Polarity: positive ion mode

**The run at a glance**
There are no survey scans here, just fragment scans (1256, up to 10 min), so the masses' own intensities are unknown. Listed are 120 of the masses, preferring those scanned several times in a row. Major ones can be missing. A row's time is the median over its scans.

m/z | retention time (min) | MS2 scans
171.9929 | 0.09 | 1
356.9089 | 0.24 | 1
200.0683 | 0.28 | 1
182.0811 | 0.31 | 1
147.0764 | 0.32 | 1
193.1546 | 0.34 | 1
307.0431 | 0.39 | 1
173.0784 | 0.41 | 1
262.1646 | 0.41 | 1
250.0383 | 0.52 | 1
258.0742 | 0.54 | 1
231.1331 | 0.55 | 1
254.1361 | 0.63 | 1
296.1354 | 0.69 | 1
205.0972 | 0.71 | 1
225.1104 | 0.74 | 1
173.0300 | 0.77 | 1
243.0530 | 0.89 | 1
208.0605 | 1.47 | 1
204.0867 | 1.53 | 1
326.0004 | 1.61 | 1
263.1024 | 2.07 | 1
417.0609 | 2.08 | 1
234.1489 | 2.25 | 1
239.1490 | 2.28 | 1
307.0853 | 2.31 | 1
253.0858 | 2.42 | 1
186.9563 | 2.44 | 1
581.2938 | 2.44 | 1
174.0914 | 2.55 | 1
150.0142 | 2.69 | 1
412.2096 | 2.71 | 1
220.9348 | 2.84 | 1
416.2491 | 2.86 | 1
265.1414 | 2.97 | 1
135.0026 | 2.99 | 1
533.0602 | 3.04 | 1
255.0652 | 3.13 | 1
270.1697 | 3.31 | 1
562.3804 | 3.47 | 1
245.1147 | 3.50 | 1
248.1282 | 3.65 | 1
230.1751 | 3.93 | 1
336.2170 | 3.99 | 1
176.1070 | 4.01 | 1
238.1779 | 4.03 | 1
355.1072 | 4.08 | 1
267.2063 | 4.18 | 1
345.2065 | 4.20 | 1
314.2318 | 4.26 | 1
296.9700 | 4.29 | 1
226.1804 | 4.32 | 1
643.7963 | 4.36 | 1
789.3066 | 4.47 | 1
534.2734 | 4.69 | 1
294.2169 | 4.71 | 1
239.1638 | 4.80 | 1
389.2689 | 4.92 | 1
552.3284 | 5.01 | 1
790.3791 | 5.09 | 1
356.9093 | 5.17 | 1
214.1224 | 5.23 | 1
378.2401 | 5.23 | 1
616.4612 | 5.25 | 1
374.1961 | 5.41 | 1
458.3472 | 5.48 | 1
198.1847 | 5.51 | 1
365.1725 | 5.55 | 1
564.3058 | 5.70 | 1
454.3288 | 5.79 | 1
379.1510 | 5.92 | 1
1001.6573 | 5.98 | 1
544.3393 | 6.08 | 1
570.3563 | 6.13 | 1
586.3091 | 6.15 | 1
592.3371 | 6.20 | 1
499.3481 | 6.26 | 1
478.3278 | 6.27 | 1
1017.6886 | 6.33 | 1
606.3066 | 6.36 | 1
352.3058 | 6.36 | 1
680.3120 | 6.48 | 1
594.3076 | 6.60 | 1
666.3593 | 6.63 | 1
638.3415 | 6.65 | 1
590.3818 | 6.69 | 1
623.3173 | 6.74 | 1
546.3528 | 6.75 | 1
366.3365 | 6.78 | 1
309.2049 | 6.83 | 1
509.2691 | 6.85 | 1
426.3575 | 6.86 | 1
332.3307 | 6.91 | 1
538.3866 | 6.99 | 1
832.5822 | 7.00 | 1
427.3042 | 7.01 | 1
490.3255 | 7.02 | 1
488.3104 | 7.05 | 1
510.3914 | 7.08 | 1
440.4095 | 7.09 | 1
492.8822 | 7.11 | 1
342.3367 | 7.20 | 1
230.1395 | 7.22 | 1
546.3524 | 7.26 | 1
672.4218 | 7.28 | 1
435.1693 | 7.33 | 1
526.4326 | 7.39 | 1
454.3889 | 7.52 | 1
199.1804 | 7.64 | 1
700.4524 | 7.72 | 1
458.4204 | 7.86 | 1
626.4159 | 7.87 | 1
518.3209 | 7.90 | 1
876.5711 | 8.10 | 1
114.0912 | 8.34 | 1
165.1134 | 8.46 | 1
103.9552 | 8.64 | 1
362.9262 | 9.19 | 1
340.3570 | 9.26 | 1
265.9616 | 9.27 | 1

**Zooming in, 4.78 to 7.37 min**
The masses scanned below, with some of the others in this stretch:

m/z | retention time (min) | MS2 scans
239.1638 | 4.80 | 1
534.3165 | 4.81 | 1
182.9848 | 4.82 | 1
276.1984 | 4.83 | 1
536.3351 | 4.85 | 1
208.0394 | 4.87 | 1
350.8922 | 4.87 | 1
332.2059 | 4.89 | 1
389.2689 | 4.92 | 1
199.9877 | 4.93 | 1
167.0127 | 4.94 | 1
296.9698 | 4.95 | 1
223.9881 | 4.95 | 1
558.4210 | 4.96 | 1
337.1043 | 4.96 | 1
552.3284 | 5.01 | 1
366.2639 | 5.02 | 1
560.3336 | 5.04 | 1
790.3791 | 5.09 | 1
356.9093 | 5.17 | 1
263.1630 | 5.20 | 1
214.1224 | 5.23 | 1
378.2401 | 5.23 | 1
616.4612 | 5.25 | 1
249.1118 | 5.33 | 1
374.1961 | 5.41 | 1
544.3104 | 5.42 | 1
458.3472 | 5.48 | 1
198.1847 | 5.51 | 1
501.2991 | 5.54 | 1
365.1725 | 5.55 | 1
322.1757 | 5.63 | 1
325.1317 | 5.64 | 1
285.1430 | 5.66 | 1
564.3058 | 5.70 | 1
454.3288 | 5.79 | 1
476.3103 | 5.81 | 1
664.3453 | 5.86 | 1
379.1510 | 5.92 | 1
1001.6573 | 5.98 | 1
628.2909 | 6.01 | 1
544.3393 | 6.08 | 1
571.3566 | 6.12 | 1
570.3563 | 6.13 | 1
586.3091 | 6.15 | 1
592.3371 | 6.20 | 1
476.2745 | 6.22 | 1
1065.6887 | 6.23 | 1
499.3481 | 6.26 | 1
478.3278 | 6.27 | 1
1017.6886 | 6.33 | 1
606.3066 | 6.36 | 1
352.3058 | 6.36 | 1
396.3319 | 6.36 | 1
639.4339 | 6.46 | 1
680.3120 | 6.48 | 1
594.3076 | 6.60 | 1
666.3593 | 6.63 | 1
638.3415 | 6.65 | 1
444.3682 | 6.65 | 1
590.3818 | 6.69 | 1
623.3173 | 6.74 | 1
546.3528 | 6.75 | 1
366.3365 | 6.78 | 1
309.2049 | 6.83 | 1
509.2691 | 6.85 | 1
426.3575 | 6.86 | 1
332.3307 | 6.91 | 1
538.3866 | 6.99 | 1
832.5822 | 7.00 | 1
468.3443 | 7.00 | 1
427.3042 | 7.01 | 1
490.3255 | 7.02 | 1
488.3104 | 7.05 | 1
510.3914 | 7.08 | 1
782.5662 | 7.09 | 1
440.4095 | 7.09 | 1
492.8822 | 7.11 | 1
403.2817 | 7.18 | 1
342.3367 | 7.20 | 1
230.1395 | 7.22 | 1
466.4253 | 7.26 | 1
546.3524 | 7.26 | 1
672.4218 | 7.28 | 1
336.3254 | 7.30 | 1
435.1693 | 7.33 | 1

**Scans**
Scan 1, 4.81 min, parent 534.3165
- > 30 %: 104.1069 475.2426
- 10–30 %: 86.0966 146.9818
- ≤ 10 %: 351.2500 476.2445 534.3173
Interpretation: A weak lead: LPC 16:0;O, C24H50NO8P, [M+Na]+.
Peak formulas, by exact mass:
534.3173 = C24H50NNaO8P+ precursor
475.2426 = C21H41NaO8P+
351.2500 = C19H36NaO4+
146.9818 = C2H5NaO4P+
104.1069 = C5H14NO+
86.0966 = C5H12N+

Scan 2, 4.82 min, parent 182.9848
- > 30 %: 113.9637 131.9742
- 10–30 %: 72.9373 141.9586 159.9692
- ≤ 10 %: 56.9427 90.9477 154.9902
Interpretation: Reads as inorganic or metal-containing ion.

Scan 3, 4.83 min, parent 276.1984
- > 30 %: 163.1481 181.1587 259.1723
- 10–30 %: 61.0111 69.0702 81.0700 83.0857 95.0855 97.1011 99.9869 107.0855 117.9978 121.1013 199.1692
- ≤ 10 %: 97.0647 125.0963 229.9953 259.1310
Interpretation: Formula candidates: C14H30NO2S+ 0.48. Mass differences fit NH3 to 259.1723. Small ions: 97.1011 C7H13+, 83.0857 C6H11+, 69.0702 C5H9+.

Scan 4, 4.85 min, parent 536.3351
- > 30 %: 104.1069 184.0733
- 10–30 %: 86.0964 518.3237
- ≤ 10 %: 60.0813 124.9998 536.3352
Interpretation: A weak lead: LPC 18:2;O, C26H50NO8P, [M+H]+.
Peak formulas, by exact mass:
536.3352 = C26H51NO8P+ precursor
518.3237 = C26H49NO7P+
184.0733 = C5H15NO4P+
124.9998 = C2H6O4P+
104.1069 = C5H14NO+
86.0964 = C5H12N+

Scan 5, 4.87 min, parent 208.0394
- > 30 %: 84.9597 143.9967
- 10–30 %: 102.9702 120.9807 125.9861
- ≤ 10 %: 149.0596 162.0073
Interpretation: Likely calcium adduct ion: CaC7H10N3O2+.

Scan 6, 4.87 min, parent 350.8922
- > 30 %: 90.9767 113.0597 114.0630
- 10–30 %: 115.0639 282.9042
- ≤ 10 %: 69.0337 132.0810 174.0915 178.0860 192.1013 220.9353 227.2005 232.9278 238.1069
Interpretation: Reads as inorganic or metal-containing ion. This scan alone may not settle the call.

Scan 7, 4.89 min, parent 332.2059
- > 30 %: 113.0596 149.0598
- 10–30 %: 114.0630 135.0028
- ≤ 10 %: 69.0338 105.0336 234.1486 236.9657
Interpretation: Best ion formula, uncertain: C16H30NO6+.
Ranked candidates for C16H26O6 [M+NH4]+:
C=C(C)C(=O)OCCOCCCCOCCOC(=O)C(=C)C: 0.38
something else: 0.62
Peak formulas, by exact mass:
149.0598 = C9H9O2+
113.0596 = C6H9O2+
105.0336 = C7H5O+
69.0338 = C4H5O+

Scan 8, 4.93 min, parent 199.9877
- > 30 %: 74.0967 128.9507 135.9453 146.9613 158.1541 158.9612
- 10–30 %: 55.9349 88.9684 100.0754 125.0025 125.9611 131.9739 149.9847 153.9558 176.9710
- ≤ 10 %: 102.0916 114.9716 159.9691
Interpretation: Reads as inorganic or metal-containing ion.

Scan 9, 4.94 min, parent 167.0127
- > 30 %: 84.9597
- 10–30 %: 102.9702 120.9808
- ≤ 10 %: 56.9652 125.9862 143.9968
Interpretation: Reads as inorganic or metal-containing ion.

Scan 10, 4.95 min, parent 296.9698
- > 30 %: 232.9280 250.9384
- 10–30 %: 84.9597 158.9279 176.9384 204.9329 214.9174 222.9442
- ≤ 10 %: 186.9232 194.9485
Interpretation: Reads as inorganic or metal-containing ion.

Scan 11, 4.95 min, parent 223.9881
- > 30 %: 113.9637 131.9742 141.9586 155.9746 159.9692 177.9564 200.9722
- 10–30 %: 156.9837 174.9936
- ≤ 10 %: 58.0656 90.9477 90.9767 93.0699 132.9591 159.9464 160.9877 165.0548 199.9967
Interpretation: Reads as inorganic or metal-containing ion.

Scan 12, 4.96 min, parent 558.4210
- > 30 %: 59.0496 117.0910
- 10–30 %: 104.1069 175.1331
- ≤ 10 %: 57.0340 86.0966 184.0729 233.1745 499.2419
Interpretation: [M+NH4]+ of C27H56O10, probably PPG (9), CC(O)COC(C)COC(C)COC(C)COC(C)COC(C)COC(C)COC(C)COC(C)CO. Class: Organooxygen compounds.
Ranked candidates for C27H56O10 [M+NH4]+:
PPG (9), CC(O)COC(C)COC(C)COC(C)COC(C)COC(C)COC(C)COC(C)COC(C)CO: 0.76
something else: 0.24
Peak formulas, by exact mass:
175.1331 = C9H19O3+
117.0910 = C6H13O2+
59.0496 = C3H7O+
57.0340 = C3H5O+

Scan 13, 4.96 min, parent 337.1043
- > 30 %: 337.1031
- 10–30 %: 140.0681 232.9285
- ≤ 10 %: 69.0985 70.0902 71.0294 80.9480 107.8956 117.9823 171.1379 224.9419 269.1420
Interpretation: Ion formula C18H18NaO5+; adduct and structure open. This ion alone may not settle the call.

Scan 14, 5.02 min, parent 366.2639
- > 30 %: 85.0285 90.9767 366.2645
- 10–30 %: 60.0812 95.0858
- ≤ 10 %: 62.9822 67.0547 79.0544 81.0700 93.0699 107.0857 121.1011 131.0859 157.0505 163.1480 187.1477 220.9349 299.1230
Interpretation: A weak lead: CAR 14:3, C21H35NO4, [M+H]+.
Peak formulas, by exact mass:
366.2645 = C21H36NO4+ precursor
163.1480 = C12H19+
121.1011 = C9H13+
107.0857 = C8H11+
95.0858 = C7H11+
93.0699 = C7H9+
85.0285 = C4H5O2+
81.0700 = C6H9+
79.0544 = C6H7+
67.0547 = C5H7+
60.0812 = C3H10N+

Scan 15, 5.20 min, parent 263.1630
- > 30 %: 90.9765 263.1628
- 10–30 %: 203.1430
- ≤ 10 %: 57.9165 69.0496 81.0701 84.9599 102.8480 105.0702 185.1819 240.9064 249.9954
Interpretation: Ion formula C16H23O3+; adduct and structure open. This scan alone may not settle the call.

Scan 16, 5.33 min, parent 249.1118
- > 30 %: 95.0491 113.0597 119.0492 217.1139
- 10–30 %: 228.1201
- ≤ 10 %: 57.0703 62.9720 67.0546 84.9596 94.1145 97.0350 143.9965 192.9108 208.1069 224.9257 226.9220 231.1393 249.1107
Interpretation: Ion formula C14H17O4+; adduct and structure open. This ion alone may not settle the call.
Peak formulas, by exact mass:
249.1107 = C14H17O4+ precursor
119.0492 = C8H7O+
113.0597 = C6H9O2+
95.0491 = C6H7O+
67.0546 = C5H7+
57.0703 = C4H9+

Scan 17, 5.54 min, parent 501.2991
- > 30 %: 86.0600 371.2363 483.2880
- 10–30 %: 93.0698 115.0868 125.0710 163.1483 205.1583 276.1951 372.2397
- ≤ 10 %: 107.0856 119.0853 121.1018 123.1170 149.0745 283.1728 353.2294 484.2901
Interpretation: Best ion formula, uncertain: C25H45N2O6S+.
Ranked candidates for C25H44N2O6S [M+H]+:
CCCCCC=CCC=CCC(O)CC(=O)SCCNC(=O)CCNC(=O)C(O)C(C)(C)CO (in silico): 0.11
something else: 0.89
Peak formulas, by exact mass:
483.2880 = C25H43N2O5S+
371.2363 = C19H35N2O3S+
353.2294 = C24H33S+
283.1728 = C16H27O2S+
276.1951 = C17H26NO2+
205.1583 = C14H21O+
163.1483 = C12H19+
149.0745 = C5H13N2OS+
125.0710 = C6H9N2O+
123.1170 = C9H15+
121.1018 = C9H13+
119.0853 = C9H11+
115.0868 = C5H11N2O+
107.0856 = C8H11+
93.0698 = C7H9+
86.0600 = C4H8NO+

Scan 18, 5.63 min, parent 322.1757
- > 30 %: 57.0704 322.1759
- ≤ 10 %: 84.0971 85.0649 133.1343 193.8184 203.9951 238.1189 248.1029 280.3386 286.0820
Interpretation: C16H24N3O4+; most likely C16H23N3O4 as [M+H]+. No structure assigned.
Peak formulas, by exact mass:
322.1759 = C16H24N3O4+ precursor
238.1189 = C11H16N3O3+
57.0704 = C4H9+

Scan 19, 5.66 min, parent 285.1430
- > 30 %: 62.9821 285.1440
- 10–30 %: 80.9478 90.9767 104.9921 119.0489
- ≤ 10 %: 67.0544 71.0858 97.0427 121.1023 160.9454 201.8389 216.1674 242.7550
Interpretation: Small ions: 71.0858 C5H11+, 67.0544 C5H7+.

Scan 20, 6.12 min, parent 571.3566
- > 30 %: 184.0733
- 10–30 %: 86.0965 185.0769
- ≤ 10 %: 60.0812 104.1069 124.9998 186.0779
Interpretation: Likely the lipid LPC 22:5 (C30H52NO7P, [M+H]+). The selected precursor is its M+1 isotope peak.

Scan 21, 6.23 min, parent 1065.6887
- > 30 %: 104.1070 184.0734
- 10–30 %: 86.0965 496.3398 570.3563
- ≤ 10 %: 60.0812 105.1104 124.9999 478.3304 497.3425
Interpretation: Likely the lipid LPC 18:1 (C26H52NO7P, [2M+Na]+). This ion alone may not settle the call.
Peak formulas, by exact mass:
104.1070 = C5H14NO+
86.0965 = C5H12N+
60.0812 = C3H10N+

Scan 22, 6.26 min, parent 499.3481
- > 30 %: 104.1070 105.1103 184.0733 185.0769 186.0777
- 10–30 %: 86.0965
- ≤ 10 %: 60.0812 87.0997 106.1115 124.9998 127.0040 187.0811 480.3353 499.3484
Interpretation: Small ions: 104.1070 C5H14NO+, 86.0965 C5H12N+, 60.0812 C3H10N+. Possible markers: 104.1070 (choline).

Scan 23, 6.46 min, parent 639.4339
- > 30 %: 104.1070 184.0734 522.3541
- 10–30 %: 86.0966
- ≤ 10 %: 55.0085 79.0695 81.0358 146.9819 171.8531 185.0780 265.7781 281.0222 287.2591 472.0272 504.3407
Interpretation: A weak lead: PC 23:1;O, C31H60NO9P, [M+NH4]+.
Peak formulas, by exact mass:
522.3541 = C26H53NO7P+
184.0734 = C5H15NO4P+
104.1070 = C5H14NO+
86.0966 = C5H12N+

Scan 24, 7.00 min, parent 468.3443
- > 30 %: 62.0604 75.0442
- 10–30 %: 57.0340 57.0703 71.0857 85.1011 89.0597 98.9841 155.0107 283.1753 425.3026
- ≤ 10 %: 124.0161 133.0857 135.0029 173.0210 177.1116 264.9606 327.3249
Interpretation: Likely the lipid LPE O-18:0 (C23H50NO6P, [M+H]+).
Peak formulas, by exact mass:
425.3026 = C21H46O6P+
327.3249 = C21H43O2+
173.0210 = C3H10O6P+
155.0107 = C3H8O5P+
98.9841 = H4O4P+
85.1011 = C6H13+
75.0442 = C3H7O2+
71.0857 = C5H11+
62.0604 = C2H8NO+
57.0703 = C4H9+
57.0340 = C3H5O+

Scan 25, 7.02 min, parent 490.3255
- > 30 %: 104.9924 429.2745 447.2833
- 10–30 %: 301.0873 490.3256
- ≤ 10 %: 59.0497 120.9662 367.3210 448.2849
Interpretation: Comes out with scan 24, and the two masses fit one molecule, C23H50NO6P, as [M+H]+ there and [M+Na]+ here. Likely the lipid LPE O-18:0 (C23H50NO6P, [M+Na]+).
Peak formulas, by exact mass:
490.3256 = C23H50NNaO6P+ precursor
447.2833 = C21H45NaO6P+
429.2745 = C21H43NaO5P+
59.0497 = C3H7O+

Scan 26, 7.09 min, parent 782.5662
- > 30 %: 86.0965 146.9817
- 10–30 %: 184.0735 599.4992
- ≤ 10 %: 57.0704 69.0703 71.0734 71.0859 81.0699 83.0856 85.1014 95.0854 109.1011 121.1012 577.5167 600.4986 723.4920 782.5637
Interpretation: Lipid PC 34:1 (C42H82NO8P, [M+Na]+); chains and positions are not fixed.
Peak formulas, by exact mass:
782.5637 = C42H82NNaO8P+ precursor
723.4920 = C39H73NaO8P+
599.4992 = C37H68NaO4+
577.5167 = C35H70NaO4+
146.9817 = C2H5NaO4P+
109.1011 = C8H13+
95.0854 = C7H11+
86.0965 = C5H12N+
85.1014 = C6H13+
83.0856 = C6H11+
81.0699 = C6H9+
71.0859 = C5H11+
69.0703 = C5H9+
57.0704 = C4H9+

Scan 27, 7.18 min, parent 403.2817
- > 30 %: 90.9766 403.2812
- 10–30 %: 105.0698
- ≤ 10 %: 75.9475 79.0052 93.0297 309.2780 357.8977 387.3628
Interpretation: Ion formula C23H40NaO4+; adduct and structure open. This ion alone may not settle the call.

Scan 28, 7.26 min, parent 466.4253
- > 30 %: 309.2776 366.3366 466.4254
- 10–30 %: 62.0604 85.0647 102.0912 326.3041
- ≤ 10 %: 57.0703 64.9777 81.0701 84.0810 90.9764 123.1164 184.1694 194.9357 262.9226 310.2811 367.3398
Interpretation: C29H56NO3+; most likely C29H55NO3 as [M+H]+. No structure assigned. Class: Fatty Acyls.
Ranked candidates for C29H55NO3 [M+H]+:
CCCCCCCCC=CCCCCCCCC(=O)OCCN1C(C)(C)CC(O)CC1(C)C (in silico): 0.17
something else: 0.83
Peak formulas, by exact mass:
466.4254 = C29H56NO3+ precursor
366.3366 = C23H44NO2+
102.0912 = C5H12NO+
85.0647 = C5H9O+
62.0604 = C2H8NO+

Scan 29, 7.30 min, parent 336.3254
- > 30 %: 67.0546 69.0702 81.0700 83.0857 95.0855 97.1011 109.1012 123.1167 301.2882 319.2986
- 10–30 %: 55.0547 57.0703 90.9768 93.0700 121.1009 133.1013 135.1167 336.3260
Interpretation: Ion formula C22H42NO+; adduct and structure open.
Peak formulas, by exact mass:
336.3260 = C22H42NO+ precursor
319.2986 = C22H39O+
301.2882 = C22H37+
135.1167 = C10H15+
133.1013 = C10H13+
123.1167 = C9H15+
121.1009 = C9H13+
109.1012 = C8H13+
97.1011 = C7H13+
95.0855 = C7H11+
93.0700 = C7H9+
83.0857 = C6H11+
81.0700 = C6H9+
69.0702 = C5H9+
67.0546 = C5H7+
57.0703 = C4H9+
55.0547 = C4H7+

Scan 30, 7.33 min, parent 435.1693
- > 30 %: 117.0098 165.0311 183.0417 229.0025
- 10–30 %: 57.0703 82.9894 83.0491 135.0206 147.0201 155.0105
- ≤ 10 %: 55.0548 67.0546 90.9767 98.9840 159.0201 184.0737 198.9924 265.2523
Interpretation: C19H33O7P2+; most likely C19H32O7P2 as [M+H]+. No structure assigned. Class: Benzene and substituted derivatives.
Ranked candidates for C19H32O7P2 [M+H]+:
CC(C)(C)c1ccc(OP2OCC(CO)(COP(O)O)CO2)c(C(C)(C)C)c1 (in silico): 0.20
something else: 0.80
Peak formulas, by exact mass:
265.2523 = C18H33O+
229.0025 = C5H11O6P2+
165.0311 = C5H10O4P+
159.0201 = C6H8O3P+
147.0201 = C5H8O3P+
135.0206 = C4H8O3P+
98.9840 = H4O4P+
83.0491 = C5H7O+
82.9894 = H4O3P+
67.0546 = C5H7+
57.0703 = C4H9+

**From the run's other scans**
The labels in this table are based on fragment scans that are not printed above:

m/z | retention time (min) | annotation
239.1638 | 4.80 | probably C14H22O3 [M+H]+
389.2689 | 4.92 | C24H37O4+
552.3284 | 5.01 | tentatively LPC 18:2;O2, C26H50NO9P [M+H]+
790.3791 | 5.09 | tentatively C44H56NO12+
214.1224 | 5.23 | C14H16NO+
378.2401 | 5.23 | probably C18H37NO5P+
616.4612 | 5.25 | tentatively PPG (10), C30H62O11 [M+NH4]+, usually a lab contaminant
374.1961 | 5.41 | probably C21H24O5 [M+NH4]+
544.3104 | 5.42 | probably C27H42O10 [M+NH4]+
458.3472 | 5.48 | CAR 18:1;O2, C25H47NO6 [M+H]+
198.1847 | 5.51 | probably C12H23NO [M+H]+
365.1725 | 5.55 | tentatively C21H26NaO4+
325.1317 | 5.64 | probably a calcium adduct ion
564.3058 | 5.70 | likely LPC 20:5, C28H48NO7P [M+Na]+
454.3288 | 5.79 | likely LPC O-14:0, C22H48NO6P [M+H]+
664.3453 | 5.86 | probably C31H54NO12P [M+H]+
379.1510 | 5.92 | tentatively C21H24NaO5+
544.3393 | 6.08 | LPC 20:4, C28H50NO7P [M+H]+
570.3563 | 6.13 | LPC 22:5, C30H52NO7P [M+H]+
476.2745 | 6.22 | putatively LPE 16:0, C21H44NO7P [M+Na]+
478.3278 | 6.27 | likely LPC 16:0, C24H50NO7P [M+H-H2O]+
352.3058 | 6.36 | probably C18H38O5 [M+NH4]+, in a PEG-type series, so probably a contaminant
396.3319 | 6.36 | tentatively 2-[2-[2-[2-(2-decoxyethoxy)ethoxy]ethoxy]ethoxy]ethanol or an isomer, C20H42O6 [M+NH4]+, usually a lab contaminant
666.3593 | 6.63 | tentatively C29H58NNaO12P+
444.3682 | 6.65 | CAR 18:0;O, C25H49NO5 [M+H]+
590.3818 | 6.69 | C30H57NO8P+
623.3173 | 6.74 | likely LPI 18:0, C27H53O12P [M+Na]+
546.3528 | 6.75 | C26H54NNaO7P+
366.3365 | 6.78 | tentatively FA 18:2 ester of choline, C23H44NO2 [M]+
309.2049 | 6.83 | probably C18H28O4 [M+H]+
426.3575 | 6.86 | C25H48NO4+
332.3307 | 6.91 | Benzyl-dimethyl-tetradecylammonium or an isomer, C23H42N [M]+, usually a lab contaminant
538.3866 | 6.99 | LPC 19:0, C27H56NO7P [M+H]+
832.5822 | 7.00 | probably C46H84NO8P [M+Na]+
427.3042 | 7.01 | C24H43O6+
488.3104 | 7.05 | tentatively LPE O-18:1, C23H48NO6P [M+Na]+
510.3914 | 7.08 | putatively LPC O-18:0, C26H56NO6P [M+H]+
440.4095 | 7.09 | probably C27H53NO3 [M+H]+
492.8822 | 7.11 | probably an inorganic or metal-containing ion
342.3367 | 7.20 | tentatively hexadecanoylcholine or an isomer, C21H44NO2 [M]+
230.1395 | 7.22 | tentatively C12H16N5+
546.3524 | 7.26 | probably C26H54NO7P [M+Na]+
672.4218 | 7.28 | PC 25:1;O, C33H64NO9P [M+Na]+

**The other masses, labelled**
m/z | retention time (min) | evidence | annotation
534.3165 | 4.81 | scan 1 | tentatively LPC 16:0;O, C24H50NO8P [M+Na]+
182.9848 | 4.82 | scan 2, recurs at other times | probably an inorganic or metal-containing ion (perhaps background, or a peak's tail)
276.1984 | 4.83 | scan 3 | not assigned
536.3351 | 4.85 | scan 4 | tentatively LPC 18:2;O, C26H50NO8P [M+H]+
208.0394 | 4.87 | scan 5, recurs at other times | probably a calcium adduct ion (perhaps background, or a peak's tail)
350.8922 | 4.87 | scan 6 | probably an inorganic or metal-containing ion
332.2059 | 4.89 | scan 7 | tentatively C16H30NO6+
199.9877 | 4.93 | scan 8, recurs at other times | probably an inorganic or metal-containing ion (perhaps background, or a peak's tail)
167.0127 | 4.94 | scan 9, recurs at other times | probably an inorganic or metal-containing ion (perhaps background, or a peak's tail)
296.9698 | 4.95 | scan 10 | probably an inorganic or metal-containing ion
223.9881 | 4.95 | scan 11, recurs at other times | probably an inorganic or metal-containing ion (perhaps background, or a peak's tail)
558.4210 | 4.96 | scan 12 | likely PPG (9), C27H56O10 [M+NH4]+, usually a lab contaminant
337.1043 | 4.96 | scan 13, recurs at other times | probably C18H18NaO5+ (perhaps background, or a peak's tail)
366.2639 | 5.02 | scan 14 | tentatively CAR 14:3, C21H35NO4 [M+H]+
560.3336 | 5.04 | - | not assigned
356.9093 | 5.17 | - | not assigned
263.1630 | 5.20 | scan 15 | probably C16H23O3+
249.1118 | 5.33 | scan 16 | probably C14H17O4+
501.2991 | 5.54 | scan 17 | tentatively C25H45N2O6S+
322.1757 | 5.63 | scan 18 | probably C16H23N3O4 [M+H]+
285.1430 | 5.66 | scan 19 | not assigned
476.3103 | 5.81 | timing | probably [M+Na]+ of the molecule that gives 454.3288 (likely LPC O-14:0)
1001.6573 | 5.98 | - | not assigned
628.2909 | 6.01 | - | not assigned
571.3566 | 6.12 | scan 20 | perhaps an isotope peak of C30H53NO7P+
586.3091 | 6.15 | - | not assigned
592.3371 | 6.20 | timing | probably [M+Na]+ of the molecule that gives 570.3563 (LPC 22:5)
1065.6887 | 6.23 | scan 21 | likely LPC 18:1, C26H52NO7P [2M+Na]+
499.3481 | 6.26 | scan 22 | not assigned
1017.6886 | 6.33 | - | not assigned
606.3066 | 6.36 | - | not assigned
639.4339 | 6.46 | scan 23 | tentatively PC 23:1;O, C31H60NO9P [M+NH4]+
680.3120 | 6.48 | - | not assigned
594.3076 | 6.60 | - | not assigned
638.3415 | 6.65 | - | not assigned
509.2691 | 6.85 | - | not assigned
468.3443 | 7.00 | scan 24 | likely LPE O-18:0, C23H50NO6P [M+H]+
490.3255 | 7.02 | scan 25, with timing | probably [M+Na]+ of the molecule that gives 468.3443 (likely LPE O-18:0)
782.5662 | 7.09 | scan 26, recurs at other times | PC 34:1, C42H82NO8P [M+Na]+ (perhaps background, or a peak's tail)
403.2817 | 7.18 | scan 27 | probably C23H40NaO4+
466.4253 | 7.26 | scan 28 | probably C29H55NO3 [M+H]+
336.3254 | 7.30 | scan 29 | C22H42NO+
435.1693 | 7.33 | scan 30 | probably C19H32O7P2 [M+H]+

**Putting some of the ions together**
- At 5.79 min, 2 masses probably come from one molecule, likely LPC O-14:0 (C22H48NO6P): 454.3288 [M+H]+ and 476.3103 [M+Na]+.
- At 6.13 min, 2 masses probably come from one molecule, LPC 22:5 (C30H52NO7P): 570.3563 [M+H]+ and 592.3371 [M+Na]+.
- At 7.00 min, 2 masses probably come from one molecule, likely LPE O-18:0 (C23H50NO6P): 468.3443 [M+H]+ and 490.3255 [M+Na]+.